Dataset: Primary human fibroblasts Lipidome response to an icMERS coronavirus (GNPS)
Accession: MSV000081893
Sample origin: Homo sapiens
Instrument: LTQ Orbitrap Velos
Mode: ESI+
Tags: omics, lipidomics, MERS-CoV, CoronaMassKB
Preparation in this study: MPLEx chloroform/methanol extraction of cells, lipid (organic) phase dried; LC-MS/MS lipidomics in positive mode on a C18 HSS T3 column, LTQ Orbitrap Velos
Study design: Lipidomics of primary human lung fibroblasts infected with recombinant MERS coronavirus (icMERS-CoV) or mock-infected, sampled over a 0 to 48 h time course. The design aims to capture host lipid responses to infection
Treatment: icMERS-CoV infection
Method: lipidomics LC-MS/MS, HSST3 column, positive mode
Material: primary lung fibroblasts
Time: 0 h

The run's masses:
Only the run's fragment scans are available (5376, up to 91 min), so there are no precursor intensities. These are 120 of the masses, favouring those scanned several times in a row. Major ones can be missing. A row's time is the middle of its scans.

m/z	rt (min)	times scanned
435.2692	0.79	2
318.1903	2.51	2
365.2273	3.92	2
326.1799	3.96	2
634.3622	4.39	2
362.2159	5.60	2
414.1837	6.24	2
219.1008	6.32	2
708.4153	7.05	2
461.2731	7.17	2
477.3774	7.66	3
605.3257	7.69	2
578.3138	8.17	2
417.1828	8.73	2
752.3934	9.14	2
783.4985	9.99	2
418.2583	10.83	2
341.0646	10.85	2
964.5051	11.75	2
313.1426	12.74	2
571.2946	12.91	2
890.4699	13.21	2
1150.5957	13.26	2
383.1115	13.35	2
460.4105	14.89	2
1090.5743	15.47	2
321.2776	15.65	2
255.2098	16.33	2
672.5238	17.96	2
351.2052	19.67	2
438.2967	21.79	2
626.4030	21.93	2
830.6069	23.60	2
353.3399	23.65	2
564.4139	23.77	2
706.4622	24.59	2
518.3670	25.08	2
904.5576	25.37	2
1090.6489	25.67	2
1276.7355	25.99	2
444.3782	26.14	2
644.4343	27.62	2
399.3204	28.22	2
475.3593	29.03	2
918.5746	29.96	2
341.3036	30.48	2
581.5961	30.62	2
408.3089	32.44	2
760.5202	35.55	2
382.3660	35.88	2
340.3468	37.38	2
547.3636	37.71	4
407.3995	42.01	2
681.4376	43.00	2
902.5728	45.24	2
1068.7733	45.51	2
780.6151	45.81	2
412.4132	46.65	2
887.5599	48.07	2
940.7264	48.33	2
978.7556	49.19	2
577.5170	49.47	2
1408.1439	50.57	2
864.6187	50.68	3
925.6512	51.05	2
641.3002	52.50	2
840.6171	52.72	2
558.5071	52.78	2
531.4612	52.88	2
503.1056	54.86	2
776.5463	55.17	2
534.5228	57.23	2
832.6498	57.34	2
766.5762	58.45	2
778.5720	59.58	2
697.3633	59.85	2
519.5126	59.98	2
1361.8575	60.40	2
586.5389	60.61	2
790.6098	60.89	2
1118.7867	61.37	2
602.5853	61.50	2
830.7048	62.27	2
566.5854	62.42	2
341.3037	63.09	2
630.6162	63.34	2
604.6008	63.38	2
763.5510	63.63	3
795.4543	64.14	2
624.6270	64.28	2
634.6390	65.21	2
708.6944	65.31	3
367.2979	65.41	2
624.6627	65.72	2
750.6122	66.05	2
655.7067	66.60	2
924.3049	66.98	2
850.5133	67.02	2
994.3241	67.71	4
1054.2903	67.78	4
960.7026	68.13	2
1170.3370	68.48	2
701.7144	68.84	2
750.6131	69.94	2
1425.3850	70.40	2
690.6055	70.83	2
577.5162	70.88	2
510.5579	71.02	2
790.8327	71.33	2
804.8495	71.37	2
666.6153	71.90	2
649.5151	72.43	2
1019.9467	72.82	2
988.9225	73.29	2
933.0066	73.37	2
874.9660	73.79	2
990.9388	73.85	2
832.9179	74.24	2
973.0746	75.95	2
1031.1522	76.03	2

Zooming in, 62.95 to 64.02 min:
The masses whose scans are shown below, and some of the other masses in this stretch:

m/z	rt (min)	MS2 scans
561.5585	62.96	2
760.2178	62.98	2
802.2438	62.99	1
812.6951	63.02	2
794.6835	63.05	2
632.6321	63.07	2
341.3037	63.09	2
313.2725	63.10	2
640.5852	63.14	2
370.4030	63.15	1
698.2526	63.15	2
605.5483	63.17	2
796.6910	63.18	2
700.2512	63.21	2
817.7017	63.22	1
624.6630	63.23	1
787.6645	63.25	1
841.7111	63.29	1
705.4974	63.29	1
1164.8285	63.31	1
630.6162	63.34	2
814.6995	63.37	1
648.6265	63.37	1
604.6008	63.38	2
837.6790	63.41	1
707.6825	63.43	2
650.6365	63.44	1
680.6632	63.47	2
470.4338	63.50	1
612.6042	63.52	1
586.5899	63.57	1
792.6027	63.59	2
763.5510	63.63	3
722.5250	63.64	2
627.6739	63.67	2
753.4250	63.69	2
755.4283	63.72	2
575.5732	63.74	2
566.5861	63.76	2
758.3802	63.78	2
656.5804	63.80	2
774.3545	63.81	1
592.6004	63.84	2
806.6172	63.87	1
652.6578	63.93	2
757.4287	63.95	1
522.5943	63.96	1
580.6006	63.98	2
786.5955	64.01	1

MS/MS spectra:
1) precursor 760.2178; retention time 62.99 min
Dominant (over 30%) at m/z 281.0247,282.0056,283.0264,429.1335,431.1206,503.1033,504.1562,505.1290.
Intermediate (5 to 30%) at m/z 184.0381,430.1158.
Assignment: Reads as siloxane background ion. This scan alone may not settle the call. Confidence 0.93.

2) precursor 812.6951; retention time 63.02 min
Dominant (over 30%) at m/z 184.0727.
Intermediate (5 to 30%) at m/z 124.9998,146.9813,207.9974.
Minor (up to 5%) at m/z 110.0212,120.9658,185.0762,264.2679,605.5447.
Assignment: C48H93NO8, seen as [M+H]+: HexCer 42:1;O2.
Assigned peaks: 264.2679 = C18H34N+

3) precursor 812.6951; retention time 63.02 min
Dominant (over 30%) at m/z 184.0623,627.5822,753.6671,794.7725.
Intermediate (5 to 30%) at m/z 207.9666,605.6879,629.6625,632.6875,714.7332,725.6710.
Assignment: Ion formula probably C48H94NO8+. Another ion of the same compound would help confirm this.

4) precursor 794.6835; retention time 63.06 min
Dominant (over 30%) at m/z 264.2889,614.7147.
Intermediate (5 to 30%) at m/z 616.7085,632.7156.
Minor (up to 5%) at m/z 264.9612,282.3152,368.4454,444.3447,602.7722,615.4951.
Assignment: Composition C48H92NO7+; not identified further. This scan alone may not settle the call. Some main peaks are unassigned, so the spectrum may be mixed.

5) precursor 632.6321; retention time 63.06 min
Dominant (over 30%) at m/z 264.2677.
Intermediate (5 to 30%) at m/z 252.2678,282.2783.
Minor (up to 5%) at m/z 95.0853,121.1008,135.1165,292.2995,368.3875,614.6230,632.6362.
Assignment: Lipid: Cer 18:1;O2/24:0 (C42H83NO3, [M+H-H2O]+).
Assigned peaks: 252.2678 = C17H34N+ | 264.2677 = C18H34N+ | 282.2783 = C18H36NO+ | 632.6362 = precursor

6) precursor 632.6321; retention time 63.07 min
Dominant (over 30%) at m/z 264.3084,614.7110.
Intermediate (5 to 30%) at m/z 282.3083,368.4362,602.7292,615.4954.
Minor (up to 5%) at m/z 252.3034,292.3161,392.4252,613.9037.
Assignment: Composition C42H82NO2+; not identified further. This scan alone may not settle the call. Some main peaks are unassigned, so the spectrum may be mixed.

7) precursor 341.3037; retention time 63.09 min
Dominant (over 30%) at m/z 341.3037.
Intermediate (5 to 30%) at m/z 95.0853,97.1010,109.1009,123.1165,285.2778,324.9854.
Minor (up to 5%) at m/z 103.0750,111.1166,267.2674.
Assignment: Likely the lipid MG 18:0 (C21H42O4, [M+H-H2O]+). Confidence 0.83.
Assigned peaks: 95.0853 = C7H11+ | 97.1010 = C7H13+ | 103.0750 = C5H11O2+ | 109.1009 = C8H13+ | 111.1166 = C8H15+ | 123.1165 = C9H15+ | 267.2674 = C18H35O+ loss of C3H6O2 | 285.2778 = C18H37O2+ loss of C3H4O | 341.3037 = precursor

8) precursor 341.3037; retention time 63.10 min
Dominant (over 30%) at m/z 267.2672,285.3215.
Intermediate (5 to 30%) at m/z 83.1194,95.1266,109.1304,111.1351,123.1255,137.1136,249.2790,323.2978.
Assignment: Ion formula probably C21H41O3+. Some main peaks are unassigned, so the spectrum may be mixed.

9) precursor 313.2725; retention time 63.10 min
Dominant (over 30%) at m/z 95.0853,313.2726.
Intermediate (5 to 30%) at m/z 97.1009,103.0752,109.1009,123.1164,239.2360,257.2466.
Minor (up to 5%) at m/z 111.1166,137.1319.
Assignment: Composition C19H37O3+; not identified further. Confidence 1.00.
Assigned peaks: 95.0853 = C7H11+ | 97.1009 = C7H13+ | 103.0752 = C5H11O2+ | 109.1009 = C8H13+ | 111.1166 = C8H15+ | 123.1164 = C9H15+ loss of C10H22O3 | 137.1319 = C10H17+ loss of C9H20O3 | 239.2360 = C16H31O+ loss of C3H6O2 | 257.2466 = C16H33O2+ loss of C3H4O | 313.2726 = precursor

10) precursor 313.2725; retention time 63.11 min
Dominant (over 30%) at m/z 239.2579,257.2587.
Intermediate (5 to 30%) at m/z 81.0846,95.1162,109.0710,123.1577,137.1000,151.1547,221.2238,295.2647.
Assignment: Composition C19H37O3+; not identified further. This scan alone may not settle the call. Some main peaks are unassigned, so the spectrum may be mixed.

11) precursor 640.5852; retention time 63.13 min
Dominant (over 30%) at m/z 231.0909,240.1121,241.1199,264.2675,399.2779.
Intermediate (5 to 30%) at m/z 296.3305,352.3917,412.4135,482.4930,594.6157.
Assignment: Ion formula probably C39H78NO5+.

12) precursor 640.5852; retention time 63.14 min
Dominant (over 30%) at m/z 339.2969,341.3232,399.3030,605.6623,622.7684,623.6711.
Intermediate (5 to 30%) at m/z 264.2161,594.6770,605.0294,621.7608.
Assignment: Ion formula probably C39H78NO5+. Some main peaks are unassigned, so the spectrum may be mixed.

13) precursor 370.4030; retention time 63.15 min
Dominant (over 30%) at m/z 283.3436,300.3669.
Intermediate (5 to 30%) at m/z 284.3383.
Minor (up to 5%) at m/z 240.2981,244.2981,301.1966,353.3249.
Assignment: Composition C24H52NO+; not identified further. This scan alone may not settle the call. Some main peaks are unassigned, so the spectrum may be mixed.

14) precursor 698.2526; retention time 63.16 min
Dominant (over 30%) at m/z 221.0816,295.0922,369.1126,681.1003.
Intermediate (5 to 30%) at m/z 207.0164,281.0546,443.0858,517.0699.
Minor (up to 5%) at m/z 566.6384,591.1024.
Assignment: Reads as siloxane background ion. This scan alone may not settle the call. Confidence 0.93.

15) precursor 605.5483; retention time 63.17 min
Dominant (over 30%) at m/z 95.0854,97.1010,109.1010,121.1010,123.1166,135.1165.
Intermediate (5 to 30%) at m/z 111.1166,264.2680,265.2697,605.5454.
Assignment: Ion C39H73O4+, likely [M+H-H2O]+ of C39H74O5; structure open. Confidence 0.93.
Assigned peaks: 95.0854 = C7H11+ | 97.1010 = C7H13+ | 109.1010 = C8H13+ | 111.1166 = C8H15+ | 121.1010 = C9H13+ | 123.1166 = C9H15+ | 135.1165 = C10H15+ | 605.5454 = precursor

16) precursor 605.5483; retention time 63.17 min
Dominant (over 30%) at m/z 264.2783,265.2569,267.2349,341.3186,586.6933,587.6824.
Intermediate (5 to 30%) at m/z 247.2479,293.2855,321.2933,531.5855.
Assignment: Ion formula probably C39H73O4+.

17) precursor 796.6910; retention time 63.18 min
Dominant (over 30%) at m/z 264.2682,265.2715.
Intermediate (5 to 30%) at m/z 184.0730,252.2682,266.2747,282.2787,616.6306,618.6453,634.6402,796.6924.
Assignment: Ion formula probably C48H92NO7+. What was isolated is the M+2 isotope of that ion.

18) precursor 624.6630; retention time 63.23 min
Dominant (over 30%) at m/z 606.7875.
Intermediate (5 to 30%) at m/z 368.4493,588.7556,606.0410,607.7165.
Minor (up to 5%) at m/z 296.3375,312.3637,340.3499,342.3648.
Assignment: Composition C41H86NO2+; not identified further. This scan alone may not settle the call.

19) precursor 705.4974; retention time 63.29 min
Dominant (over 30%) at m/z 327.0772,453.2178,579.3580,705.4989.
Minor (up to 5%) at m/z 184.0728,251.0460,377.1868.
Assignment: Formula candidates: C45H70O4P+ 0.22.

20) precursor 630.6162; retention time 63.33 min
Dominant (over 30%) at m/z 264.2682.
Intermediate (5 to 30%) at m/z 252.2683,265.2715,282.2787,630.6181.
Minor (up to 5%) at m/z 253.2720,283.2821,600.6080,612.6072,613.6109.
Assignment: ceramide; Cer 18:1;O2/24:1; C42H81NO3; [M+H-H2O]+.
Assigned peaks: 252.2683 = C17H34N+ | 264.2682 = C18H34N+ | 282.2787 = C18H36NO+ | 612.6072 = C42H78NO+ loss of H2O | 630.6181 = precursor

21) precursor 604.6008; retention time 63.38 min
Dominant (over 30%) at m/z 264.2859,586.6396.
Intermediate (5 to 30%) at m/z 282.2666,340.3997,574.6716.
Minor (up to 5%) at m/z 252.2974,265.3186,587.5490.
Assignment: Composition C40H78NO2+; not identified further. This scan alone may not settle the call. Some main peaks are unassigned, so the spectrum may be mixed.

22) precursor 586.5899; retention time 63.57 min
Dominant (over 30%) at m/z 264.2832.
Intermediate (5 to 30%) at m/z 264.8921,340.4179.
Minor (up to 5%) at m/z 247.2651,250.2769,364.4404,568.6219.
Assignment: Ion formula probably C40H76NO+. This scan alone may not settle the call.

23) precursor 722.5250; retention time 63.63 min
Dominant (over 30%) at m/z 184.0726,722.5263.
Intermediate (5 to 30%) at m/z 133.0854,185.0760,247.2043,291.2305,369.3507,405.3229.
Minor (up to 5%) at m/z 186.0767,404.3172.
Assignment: Low-mass fragments fit 133.0854 C6H13O3+.

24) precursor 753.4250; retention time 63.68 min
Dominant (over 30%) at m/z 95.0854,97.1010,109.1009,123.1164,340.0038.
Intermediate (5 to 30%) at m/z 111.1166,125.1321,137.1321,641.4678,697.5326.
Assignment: Low-mass fragments fit 137.1321 C10H17+, 125.1321 C9H17+, 123.1164 C9H15+, 111.1166 C8H15+, 109.1009 C8H13+, 97.1010 C7H13+, 95.0854 C7H11+.

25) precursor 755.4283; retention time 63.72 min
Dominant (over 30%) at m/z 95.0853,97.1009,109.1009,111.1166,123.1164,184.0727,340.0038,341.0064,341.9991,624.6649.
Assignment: Low-mass fragments fit 123.1164 C9H15+, 111.1166 C8H15+, 109.1009 C8H13+, 97.1009 C7H13+, 95.0853 C7H11+. Formula candidates: C34H69NaO14P+ 0.10.

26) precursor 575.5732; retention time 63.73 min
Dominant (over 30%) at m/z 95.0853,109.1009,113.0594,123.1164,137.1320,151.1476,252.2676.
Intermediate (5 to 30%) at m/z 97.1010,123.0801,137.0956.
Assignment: Ion formula probably C39H75O2+. Confidence 0.56.
Assigned peaks: 95.0853 = C7H11+ | 97.1010 = C7H13+ | 109.1009 = C8H13+ | 113.0594 = C6H9O2+ | 123.0801 = C8H11O+ | 123.1164 = C9H15+ | 137.0956 = C9H13O+ | 137.1320 = C10H17+ | 151.1476 = C11H19+

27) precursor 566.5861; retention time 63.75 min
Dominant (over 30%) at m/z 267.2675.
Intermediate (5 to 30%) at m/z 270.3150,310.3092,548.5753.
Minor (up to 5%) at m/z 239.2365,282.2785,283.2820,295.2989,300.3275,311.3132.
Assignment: Ion C37H76NO2+, likely [M+H]+ of C37H75NO2; structure open. Confidence 0.88.
Assigned peaks: 267.2675 = C18H35O+ | 270.3150 = C18H40N+ | 282.2785 = C18H36NO+ | 310.3092 = C20H40NO+ | 548.5753 = C37H74NO+ loss of H2O

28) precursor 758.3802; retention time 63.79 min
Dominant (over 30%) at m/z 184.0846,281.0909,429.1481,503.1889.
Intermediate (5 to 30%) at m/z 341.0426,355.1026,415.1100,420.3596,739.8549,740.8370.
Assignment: C41H50F2N7O5+ fits the precursor's mass; [M+H]+ of C41H49F2N7O5. Structure not assigned.
Assigned peaks: 281.0909 = C16H13N2O3+

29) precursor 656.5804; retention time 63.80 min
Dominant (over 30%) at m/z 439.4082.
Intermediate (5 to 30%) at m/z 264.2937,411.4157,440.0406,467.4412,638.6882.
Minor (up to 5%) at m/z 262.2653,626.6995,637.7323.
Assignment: Composition C39H78NO6+; not identified further. This scan alone may not settle the call. Some main peaks are unassigned, so the spectrum may be mixed.

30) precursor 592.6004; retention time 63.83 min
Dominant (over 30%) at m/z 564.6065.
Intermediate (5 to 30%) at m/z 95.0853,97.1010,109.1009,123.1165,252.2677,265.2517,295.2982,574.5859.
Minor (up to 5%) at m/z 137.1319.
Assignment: Composition C39H78NO2+; not identified further. Confidence 0.98.
Assigned peaks: 95.0853 = C7H11+ | 97.1010 = C7H13+ | 109.1009 = C8H13+ | 123.1165 = C9H15+ | 137.1319 = C10H17+ | 252.2677 = C17H34N+ | 265.2517 = C18H33O+ | 295.2982 = C20H39O+ | 564.6065 = C38H78NO+ loss of CO

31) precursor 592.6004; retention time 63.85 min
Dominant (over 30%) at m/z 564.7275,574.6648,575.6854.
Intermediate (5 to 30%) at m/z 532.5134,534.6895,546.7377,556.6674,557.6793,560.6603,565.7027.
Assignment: Composition C39H78NO2+; not identified further. This scan alone may not settle the call.

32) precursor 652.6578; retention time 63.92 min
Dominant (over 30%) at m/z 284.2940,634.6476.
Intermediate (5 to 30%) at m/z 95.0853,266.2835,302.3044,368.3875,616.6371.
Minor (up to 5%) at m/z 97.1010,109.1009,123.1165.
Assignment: Cer 42:0;O2, C42H85NO3, [M+H]+ (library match).
Assigned peaks: 95.0853 = C7H11+ | 97.1010 = C7H13+ | 109.1009 = C8H13+ | 123.1165 = C9H15+ | 266.2835 = C18H36N+ | 284.2940 = C18H38NO+ | 302.3044 = C18H40NO2+ | 368.3875 = C24H50NO+ | 616.6371 = C42H82NO+ loss of 2 H2O | 634.6476 = C42H84NO2+ loss of H2O

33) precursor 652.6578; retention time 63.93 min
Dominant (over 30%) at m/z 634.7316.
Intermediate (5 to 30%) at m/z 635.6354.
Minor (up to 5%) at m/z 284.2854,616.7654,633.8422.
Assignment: Composition C42H86NO3+; not identified further. This scan alone may not settle the call. Some main peaks are unassigned, so the spectrum may be mixed.

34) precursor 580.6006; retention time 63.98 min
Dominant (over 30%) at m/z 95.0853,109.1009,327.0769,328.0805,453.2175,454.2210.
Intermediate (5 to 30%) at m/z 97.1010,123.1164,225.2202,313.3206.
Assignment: Ion formula probably C38H78NO2+. This scan alone may not settle the call.

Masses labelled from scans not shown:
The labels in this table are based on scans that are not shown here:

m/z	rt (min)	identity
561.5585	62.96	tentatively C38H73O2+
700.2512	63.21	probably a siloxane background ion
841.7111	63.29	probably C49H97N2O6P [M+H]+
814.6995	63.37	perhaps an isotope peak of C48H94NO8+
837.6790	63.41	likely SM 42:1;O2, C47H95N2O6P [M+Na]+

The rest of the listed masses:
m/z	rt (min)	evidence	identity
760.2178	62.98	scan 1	probably a siloxane background ion
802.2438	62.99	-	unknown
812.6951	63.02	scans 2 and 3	putatively HexCer 42:1;O2, C48H93NO8 [M+H]+
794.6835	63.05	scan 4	probably C48H92NO7+ (the spectrum may be mixed)
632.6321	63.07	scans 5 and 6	Cer 18:1;O2/24:0, C42H83NO3 [M+H-H2O]+
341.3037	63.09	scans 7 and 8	likely MG 18:0, C21H42O4 [M+H-H2O]+
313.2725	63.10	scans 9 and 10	C19H37O3+
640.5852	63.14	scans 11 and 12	tentatively C39H78NO5+
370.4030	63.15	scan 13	probably C24H52NO+ (the spectrum may be mixed)
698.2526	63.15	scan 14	probably a siloxane background ion
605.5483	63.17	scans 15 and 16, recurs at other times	probably C39H74O5 [M+H-H2O]+ (perhaps background, or a peak's tail)
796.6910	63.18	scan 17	perhaps an isotope peak of C48H92NO7+
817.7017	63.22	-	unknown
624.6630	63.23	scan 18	probably C41H86NO2+
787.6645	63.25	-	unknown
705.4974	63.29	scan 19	unknown
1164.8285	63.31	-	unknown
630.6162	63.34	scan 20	Cer 18:1;O2/24:1, C42H81NO3 [M+H-H2O]+
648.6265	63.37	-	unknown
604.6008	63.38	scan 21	probably C40H78NO2+ (the spectrum may be mixed)
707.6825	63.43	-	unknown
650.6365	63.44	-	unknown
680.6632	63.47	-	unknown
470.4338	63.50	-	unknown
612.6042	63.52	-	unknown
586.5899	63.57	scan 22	tentatively C40H76NO+
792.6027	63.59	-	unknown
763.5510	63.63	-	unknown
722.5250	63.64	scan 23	unknown
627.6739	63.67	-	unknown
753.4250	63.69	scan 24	unknown
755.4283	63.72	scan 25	unknown
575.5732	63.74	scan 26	tentatively C39H75O2+
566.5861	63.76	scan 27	probably C37H75NO2 [M+H]+
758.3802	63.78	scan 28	probably C41H49F2N7O5 [M+H]+
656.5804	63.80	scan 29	probably C39H78NO6+ (the spectrum may be mixed)
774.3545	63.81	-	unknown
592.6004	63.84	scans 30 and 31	C39H78NO2+
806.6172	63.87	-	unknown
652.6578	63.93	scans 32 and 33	putatively Cer 42:0;O2, C42H85NO3 [M+H]+
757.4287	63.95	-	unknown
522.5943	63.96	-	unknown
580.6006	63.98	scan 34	tentatively C38H78NO2+
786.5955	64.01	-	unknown